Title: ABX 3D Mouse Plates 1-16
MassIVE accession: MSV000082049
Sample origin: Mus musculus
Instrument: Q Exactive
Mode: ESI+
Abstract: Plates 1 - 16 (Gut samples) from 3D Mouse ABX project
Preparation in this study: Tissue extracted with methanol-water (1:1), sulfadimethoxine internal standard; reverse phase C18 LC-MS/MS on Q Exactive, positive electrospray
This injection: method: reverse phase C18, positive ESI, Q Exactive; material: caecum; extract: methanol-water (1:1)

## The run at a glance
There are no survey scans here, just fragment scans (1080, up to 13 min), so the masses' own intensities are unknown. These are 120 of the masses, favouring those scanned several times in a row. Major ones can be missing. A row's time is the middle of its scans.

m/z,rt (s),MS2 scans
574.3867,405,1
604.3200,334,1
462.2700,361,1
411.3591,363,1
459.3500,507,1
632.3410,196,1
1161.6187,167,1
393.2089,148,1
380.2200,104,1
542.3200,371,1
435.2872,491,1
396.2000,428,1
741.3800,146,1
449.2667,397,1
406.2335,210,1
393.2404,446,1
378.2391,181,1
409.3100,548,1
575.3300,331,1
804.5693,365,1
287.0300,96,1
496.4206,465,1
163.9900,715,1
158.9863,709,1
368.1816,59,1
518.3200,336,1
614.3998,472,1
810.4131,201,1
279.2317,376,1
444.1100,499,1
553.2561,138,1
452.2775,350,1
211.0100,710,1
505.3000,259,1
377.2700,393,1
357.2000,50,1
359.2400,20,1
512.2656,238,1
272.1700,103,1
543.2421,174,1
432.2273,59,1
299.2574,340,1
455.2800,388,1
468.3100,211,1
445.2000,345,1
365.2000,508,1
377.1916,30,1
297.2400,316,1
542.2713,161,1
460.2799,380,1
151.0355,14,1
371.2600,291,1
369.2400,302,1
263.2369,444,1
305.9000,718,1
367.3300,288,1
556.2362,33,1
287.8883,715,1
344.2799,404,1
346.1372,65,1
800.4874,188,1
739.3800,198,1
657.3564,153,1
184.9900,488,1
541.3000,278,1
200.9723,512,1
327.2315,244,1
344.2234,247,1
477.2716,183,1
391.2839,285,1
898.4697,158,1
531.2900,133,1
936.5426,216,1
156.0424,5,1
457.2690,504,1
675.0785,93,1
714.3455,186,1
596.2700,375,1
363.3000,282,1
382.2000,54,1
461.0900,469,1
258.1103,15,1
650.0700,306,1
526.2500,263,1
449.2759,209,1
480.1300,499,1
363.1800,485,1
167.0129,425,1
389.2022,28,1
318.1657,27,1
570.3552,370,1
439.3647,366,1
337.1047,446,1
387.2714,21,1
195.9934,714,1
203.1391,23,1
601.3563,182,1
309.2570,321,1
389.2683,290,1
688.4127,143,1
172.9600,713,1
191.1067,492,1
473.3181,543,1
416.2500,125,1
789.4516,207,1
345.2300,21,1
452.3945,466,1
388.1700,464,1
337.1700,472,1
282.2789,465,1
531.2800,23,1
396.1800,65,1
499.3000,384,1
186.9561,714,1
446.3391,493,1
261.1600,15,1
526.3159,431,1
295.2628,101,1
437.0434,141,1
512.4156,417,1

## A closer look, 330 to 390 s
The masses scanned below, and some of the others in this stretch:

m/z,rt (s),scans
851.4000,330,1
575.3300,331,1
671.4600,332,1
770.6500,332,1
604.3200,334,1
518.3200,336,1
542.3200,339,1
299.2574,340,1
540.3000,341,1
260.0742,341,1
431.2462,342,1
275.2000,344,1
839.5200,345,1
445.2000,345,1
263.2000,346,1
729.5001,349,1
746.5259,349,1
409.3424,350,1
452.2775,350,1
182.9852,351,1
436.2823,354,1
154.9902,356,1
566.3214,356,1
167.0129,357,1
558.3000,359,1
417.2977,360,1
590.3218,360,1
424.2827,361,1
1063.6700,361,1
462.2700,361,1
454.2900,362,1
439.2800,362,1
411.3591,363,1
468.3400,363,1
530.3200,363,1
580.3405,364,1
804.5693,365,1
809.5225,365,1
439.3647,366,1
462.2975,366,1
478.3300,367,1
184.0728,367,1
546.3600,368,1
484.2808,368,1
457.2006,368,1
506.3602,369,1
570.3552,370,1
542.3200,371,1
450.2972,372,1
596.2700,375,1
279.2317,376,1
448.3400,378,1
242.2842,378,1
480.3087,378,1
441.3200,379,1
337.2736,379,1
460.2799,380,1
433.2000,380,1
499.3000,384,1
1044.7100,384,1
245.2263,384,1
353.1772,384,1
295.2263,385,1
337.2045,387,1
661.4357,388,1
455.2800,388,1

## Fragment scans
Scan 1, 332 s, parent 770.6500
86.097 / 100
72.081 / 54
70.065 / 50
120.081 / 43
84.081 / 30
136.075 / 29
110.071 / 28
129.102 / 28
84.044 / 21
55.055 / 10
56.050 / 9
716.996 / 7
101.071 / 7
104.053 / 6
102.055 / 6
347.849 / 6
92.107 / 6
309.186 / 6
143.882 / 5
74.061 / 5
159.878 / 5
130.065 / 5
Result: Low-mass fragments fit 130.065 C9H8N+, 129.102 C6H13N2O+, 120.081 C8H10N+, 110.071 C5H8N3+, 102.055 C4H8NO2+, 101.071 C4H9N2O+, 86.097 C5H12N+, 84.081 C5H10N+, 84.044 C4H6NO+, 72.081 C4H10N+, 70.065 C4H8N+, 56.050 C3H6N+, 55.055 C4H7+.

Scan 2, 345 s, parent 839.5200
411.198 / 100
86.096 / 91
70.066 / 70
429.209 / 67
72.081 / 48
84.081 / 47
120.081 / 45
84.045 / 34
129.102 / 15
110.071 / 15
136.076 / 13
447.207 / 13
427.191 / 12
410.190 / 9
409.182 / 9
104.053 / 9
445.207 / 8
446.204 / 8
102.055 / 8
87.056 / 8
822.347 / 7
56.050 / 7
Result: Low-mass fragments fit 136.076 C8H10NO+, 129.102 C6H13N2O+, 120.081 C8H10N+, 110.071 C5H8N3+, 102.055 C4H8NO2+, 87.056 C3H7N2O+, 86.096 C5H12N+, 84.081 C5H10N+, 84.045 C4H6NO+, 72.081 C4H10N+, 70.066 C4H8N+, 56.050 C3H6N+.

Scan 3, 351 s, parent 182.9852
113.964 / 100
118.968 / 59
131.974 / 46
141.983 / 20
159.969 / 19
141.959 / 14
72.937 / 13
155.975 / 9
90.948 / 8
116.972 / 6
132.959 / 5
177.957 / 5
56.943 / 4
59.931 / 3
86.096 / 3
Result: Reads as inorganic or metal-containing ion.

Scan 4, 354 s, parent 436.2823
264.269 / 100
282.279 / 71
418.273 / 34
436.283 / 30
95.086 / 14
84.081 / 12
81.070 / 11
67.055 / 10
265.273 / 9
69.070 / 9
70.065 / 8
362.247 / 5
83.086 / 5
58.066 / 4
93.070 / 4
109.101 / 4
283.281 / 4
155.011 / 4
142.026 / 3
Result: A weak lead: LPE O-16:2, C21H42NO6P, [M+H]+.
Fragment ions: 58.066 C3H8N+; 67.055 C5H7+; 69.070 C5H9+; 70.065 C4H8N+; 81.070 C6H9+; 83.086 C6H11+; 84.081 C5H10N+; 93.070 C7H9+; 95.086 C7H11+; 109.101 C8H13+; 264.269 C18H34N+ loss of C3H9O6P; 282.279 C18H36NO+ loss of C3H7O5P; 362.247 C18H37NO4P+ loss of C3H6O2; 418.273 C21H41NO5P+ loss of H2O; 436.283 C21H43NO6P+ precursor

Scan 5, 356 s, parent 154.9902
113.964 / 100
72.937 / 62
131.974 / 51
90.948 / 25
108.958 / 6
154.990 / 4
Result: Reads as inorganic or metal-containing ion.

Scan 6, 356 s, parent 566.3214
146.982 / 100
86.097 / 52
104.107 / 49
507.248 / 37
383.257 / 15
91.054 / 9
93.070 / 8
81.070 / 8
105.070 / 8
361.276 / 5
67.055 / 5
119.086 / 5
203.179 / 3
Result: Ion C28H50NNaO7P+, likely [M+Na]+ of C28H50NO7P; structure open. Likely class: Glycerophospholipids.
Fragment ions: 67.055 C5H7+; 81.070 C6H9+; 86.097 C5H12N+; 91.054 C7H7+; 93.070 C7H9+; 104.107 C5H14NO+; 105.070 C8H9+; 119.086 C9H11+; 146.982 C2H5NaO4P+; 507.248 C25H41NaO7P+ loss of C3H9N

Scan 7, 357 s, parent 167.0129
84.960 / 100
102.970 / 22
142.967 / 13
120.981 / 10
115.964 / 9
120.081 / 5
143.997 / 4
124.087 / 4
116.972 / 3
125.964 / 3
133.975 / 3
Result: Reads as inorganic or metal-containing ion.

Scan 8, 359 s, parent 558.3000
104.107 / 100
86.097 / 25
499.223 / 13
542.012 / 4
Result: Candidate ion formulas, none certain: C30H44N3O5S+, score 0.09. Low-mass fragments fit 104.107 C5H14NO+, 86.097 C5H12N+.

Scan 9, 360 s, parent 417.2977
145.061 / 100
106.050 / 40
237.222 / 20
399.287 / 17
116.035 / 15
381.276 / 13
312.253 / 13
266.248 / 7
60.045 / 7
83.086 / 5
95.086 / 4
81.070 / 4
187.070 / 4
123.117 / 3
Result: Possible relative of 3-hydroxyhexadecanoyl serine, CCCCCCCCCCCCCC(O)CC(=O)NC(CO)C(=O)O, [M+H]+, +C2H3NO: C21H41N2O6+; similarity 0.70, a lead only. Losses from the precursor: H2O to 399.287. Low-mass fragments fit 145.061 C5H9N2O3+, 116.035 C4H6NO3+, 106.050 C3H8NO3+, 60.045 C2H6NO+.

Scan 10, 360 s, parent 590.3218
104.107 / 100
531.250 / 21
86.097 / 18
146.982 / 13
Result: A weak lead: LPC 22:6, C30H50NO7P, [M+Na]+.
Fragment ions: 86.097 C5H12N+; 104.107 C5H14NO+; 146.982 C2H5NaO4P+; 531.250 C27H41NaO7P+ loss of C3H9N

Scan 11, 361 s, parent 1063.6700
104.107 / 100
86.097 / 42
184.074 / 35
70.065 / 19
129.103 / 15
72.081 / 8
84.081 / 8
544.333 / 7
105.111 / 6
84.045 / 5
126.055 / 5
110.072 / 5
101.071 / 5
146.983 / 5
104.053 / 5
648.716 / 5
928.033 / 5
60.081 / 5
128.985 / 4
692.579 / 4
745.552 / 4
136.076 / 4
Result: A weak lead: LPC 19:3, C27H50NO7P, [2M+H]+. This ion alone may not settle the call.
Fragment ions: 60.081 C3H10N+; 70.065 C4H8N+; 72.081 C4H10N+; 84.045 C4H6NO+; 84.081 C5H10N+; 86.097 C5H12N+; 101.071 C4H9N2O+; 104.107 C5H14NO+; 126.055 C6H8NO2+; 129.103 C6H13N2O+; 136.076 C8H10NO+; 184.074 C5H15NO4P+

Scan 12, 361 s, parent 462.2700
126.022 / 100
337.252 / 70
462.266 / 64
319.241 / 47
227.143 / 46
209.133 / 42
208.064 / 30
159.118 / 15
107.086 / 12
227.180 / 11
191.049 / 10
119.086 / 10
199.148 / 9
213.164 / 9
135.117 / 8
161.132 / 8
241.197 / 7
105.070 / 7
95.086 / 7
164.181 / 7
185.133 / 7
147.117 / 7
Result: Low-mass fragments fit 161.132 C12H17+, 159.118 C12H15+, 147.117 C11H15+, 135.117 C10H15+, 119.086 C9H11+, 107.086 C8H11+, 105.070 C8H9+, 95.086 C7H11+.

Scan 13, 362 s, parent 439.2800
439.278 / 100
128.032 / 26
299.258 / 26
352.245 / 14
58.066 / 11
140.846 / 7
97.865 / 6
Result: Ion C21H40N2NaO6+, likely [M+Na]+ of C21H40N2O6; structure open. Likely class: Carboxylic acids and derivatives.
Fragment ions: 58.066 C3H8N+; 128.032 C3H7NNaO3+; 299.258 C18H35O3+ loss of C3H5N2NaO3; 352.245 C18H35NNaO4+ loss of C3H5NO2; 439.278 C21H40N2NaO6+ precursor

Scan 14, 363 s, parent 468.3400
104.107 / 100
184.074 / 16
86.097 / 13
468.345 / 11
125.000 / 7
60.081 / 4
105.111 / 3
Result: Low-mass fragments fit 104.107 C5H14NO+, 86.097 C5H12N+.

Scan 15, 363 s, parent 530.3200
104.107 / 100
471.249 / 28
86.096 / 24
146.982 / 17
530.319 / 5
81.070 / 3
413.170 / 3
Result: A weak lead: LPC 17:1, C25H50NO7P, [M+Na]+.
Fragment ions: 86.096 C5H12N+; 104.107 C5H14NO+; 146.982 C2H5NaO4P+; 471.249 C22H41NaO7P+ loss of C3H9N; 530.319 C25H50NNaO7P+ precursor

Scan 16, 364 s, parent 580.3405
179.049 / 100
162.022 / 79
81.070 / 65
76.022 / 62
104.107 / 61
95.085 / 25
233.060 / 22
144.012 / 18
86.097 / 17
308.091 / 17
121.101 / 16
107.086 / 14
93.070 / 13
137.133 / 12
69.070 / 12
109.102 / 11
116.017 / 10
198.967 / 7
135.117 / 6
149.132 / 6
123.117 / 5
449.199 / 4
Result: [M+H]+ of C30H49N3O6S; a weak lead is CC(C)=CCCC(C)=CCCC(C)=CCCC(C)=CCSCC(NC(=O)CCC(N)C(=O)O)C(=O)NCC(=O)O or something close to it.
Fragment ions: 69.070 C5H9+; 76.022 C2H6NS+; 81.070 C6H9+; 86.097 C5H12N+; 93.070 C7H9+; 95.085 C7H11+; 104.107 C5H14NO+; 107.086 C8H11+; 109.102 C8H13+; 116.017 C4H6NOS+; 121.101 C9H13+; 123.117 C9H15+; 135.117 C10H15+; 137.133 C10H17+; 144.012 C5H6NO2S+; 149.132 C11H17+; 162.022 C5H8NO3S+; 308.091 C10H18N3O6S+; 449.199 C24H33O6S+ loss of C6H17N3

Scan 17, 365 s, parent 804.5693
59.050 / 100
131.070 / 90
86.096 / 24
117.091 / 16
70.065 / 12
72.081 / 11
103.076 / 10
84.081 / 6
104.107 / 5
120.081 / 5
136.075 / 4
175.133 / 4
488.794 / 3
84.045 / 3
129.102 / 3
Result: Best ion formula, uncertain: C39H82NO15+.
Fragment ions: 59.050 C3H7O+; 103.076 C5H11O2+; 117.091 C6H13O2+; 131.070 C6H11O3+

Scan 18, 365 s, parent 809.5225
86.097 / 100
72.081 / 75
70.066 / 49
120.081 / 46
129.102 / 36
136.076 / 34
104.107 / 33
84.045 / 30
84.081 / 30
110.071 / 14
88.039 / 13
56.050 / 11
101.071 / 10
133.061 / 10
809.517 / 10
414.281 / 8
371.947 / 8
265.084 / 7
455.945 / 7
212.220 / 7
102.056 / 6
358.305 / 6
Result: Low-mass fragments fit 136.076 C8H10NO+, 129.102 C6H13N2O+, 120.081 C8H10N+, 110.071 C5H8N3+, 104.107 C5H14NO+, 102.056 C4H8NO2+, 101.071 C4H9N2O+, 88.039 C3H6NO2+, 86.097 C5H12N+, 84.081 C5H10N+, 84.045 C4H6NO+, 72.081 C4H10N+, 70.066 C4H8N+, 56.050 C3H6N+.

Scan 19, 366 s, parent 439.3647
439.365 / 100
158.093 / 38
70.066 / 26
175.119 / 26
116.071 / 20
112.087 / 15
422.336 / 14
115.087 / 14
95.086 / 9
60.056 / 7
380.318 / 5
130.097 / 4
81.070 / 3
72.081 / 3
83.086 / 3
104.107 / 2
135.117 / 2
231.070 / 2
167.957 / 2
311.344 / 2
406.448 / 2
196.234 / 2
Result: A weak lead: FA 18:1 amide of arginine, C24H46N4O3, [M+H]+.
Fragment ions: 70.066 C4H8N+; 72.081 C4H10N+; 81.070 C6H9+; 83.086 C6H11+; 95.086 C7H11+; 104.107 C5H14NO+; 112.087 C5H10N3+; 115.087 C5H11N2O+; 116.071 C5H10NO2+; 130.097 C5H12N3O+; 135.117 C10H15+; 158.093 C6H12N3O2+; 175.119 C6H15N4O2+; 439.365 C24H47N4O3+ precursor

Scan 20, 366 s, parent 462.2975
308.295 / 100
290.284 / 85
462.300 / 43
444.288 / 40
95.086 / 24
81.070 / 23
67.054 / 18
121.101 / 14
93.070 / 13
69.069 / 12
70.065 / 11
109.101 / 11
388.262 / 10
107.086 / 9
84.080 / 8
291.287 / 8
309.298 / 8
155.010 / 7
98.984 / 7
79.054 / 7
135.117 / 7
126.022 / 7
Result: Probably LPE O-18:3, C23H44NO6P, as [M+H]+.
Fragment ions: 67.054 C5H7+; 69.069 C5H9+; 70.065 C4H8N+; 79.054 C6H7+; 81.070 C6H9+; 84.080 C5H10N+; 93.070 C7H9+; 95.086 C7H11+; 98.984 H4O4P+; 107.086 C8H11+; 109.101 C8H13+; 121.101 C9H13+; 135.117 C10H15+; 155.010 C3H8O5P+; 290.284 C20H36N+ loss of C3H9O6P; 308.295 C20H38NO+ loss of C3H7O5P; 388.262 C20H39NO4P+ loss of C3H6O2; 444.288 C23H43NO5P+ loss of H2O; 462.300 C23H45NO6P+ precursor

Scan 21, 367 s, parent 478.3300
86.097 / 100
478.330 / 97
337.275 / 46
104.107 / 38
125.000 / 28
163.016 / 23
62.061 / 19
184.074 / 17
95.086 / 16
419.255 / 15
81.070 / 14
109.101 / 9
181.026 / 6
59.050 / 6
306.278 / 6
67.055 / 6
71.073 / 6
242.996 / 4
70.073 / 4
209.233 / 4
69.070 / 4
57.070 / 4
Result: Probably LPC 16:0, C24H50NO7P, as [M+H-H2O]+.
Fragment ions: 59.050 C3H7O+; 62.061 C2H8NO+; 67.055 C5H7+; 81.070 C6H9+; 86.097 C5H12N+; 95.086 C7H11+; 104.107 C5H14NO+; 109.101 C8H13+; 125.000 C2H6O4P+; 163.016 C5H8O4P+; 181.026 C5H10O5P+; 184.074 C5H15NO4P+; 337.275 C21H37O3+; 419.255 C21H40O6P+ loss of C3H9N; 478.330 C24H49NO6P+ precursor

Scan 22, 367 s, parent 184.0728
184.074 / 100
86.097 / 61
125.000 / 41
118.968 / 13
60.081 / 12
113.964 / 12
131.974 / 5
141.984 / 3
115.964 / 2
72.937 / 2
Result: The ion is C5H15NO4P+. This scan alone may not settle the call.
Fragment ions: 60.081 C3H10N+ loss of C2H5O4P; 86.097 C5H12N+ loss of H3PO4; 125.000 C2H6O4P+ loss of C3H9N; 184.074 C5H15NO4P+ precursor

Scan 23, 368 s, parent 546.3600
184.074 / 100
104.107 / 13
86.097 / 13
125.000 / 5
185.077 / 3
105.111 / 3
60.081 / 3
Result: Low-mass fragments fit 104.107 C5H14NO+, 86.097 C5H12N+.

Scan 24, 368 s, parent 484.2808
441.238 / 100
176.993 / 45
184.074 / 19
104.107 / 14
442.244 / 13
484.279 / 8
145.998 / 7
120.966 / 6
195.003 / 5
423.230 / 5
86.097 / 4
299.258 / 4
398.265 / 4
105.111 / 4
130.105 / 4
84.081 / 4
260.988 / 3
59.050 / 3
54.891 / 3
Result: Appears at about the same time as scan 20, and the two masses fit one molecule, C23H44NO6P, as [M+H]+ there and [M+Na]+ here. A weak lead: LPE O-18:3, C23H44NO6P, [M+Na]+.
Fragment ions: 86.097 C5H12N+; 104.107 C5H14NO+; 145.998 C2H6NNaO3P+; 176.993 C3H7NaO5P+; 195.003 C3H9NaO6P+; 441.238 C21H39NaO6P+ loss of C2H5N; 484.279 C23H44NNaO6P+ precursor

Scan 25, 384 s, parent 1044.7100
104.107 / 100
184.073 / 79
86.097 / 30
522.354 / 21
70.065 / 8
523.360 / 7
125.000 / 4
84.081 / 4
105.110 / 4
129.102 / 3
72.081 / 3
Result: The ion is C52H105N2O14P2+. What was isolated is the M+1 isotope of that ion.

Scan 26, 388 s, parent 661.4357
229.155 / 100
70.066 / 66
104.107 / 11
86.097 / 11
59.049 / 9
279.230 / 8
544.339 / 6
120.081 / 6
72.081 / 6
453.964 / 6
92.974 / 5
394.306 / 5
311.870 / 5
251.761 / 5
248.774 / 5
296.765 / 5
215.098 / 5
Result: Low-mass fragments fit 120.081 C8H10N+, 104.107 C5H14NO+, 86.097 C5H12N+, 72.081 C4H10N+, 70.066 C4H8N+, 59.049 C3H7O+.

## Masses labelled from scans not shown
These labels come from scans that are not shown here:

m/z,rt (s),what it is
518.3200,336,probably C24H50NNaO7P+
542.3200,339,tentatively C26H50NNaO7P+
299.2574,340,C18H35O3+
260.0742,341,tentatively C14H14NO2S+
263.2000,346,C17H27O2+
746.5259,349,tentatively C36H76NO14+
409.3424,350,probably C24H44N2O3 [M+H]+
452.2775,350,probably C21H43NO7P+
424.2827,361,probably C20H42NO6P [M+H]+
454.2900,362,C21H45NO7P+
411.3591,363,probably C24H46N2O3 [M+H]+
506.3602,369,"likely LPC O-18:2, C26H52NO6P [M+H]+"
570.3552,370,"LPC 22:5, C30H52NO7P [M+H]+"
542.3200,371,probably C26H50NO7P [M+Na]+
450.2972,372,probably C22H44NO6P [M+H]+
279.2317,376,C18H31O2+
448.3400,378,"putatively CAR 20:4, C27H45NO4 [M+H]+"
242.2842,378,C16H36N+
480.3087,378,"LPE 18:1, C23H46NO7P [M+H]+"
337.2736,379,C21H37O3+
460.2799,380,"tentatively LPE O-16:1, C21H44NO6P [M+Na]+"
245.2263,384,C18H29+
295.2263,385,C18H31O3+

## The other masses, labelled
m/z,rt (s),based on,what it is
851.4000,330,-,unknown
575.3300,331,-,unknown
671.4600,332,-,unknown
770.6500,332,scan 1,unknown
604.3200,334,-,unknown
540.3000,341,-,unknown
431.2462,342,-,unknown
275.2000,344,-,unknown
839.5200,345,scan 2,unknown
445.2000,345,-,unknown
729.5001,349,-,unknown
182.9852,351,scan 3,probably an inorganic or metal-containing ion
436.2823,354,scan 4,"tentatively LPE O-16:2, C21H42NO6P [M+H]+"
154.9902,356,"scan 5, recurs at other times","probably an inorganic or metal-containing ion (perhaps background, or a peak's tail)"
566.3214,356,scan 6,probably C28H50NO7P [M+Na]+
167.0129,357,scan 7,probably an inorganic or metal-containing ion
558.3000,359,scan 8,unknown
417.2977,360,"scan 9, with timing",probably [M+H]+ of the molecule that gives 439.2800 (C21H40N2O6)
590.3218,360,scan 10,"tentatively LPC 22:6, C30H50NO7P [M+Na]+"
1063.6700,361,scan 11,"tentatively LPC 19:3, C27H50NO7P [2M+H]+"
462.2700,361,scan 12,unknown
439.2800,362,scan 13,probably C21H40N2O6 [M+Na]+
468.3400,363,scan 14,unknown
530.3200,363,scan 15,"tentatively LPC 17:1, C25H50NO7P [M+Na]+, often an added standard"
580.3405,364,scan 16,"tentatively CC(C)=CCCC(C)=CCCC(C)=CCCC(C)=CCSCC(NC(=O)CCC(N)C(=O)O)C(=O)NCC(=O)O or an isomer, C30H49N3O6S [M+H]+"
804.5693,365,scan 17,tentatively C39H82NO15+
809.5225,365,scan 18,unknown
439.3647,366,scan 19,"tentatively FA 18:1 amide of arginine, C24H46N4O3 [M+H]+"
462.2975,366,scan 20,"likely LPE O-18:3, C23H44NO6P [M+H]+"
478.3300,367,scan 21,"likely LPC 16:0, C24H50NO7P [M+H-H2O]+"
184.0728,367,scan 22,probably C5H15NO4P+
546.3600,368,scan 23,unknown
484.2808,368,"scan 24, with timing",probably [M+Na]+ of the molecule that gives 462.2975 (likely LPE O-18:3)
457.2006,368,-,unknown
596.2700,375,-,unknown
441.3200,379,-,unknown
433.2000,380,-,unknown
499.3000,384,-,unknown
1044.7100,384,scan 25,perhaps an isotope peak of C52H105N2O14P2+
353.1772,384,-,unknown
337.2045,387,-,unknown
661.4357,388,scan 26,unknown
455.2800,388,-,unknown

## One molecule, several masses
- At 362 s, 2 masses probably come from one molecule, C21H40N2O6: 439.2800 [M+Na]+ and 417.2977 [M+H]+.
- At 366 s, 2 masses probably come from one molecule, likely LPE O-18:3 (C23H44NO6P): 462.2975 [M+H]+ and 484.2808 [M+Na]+.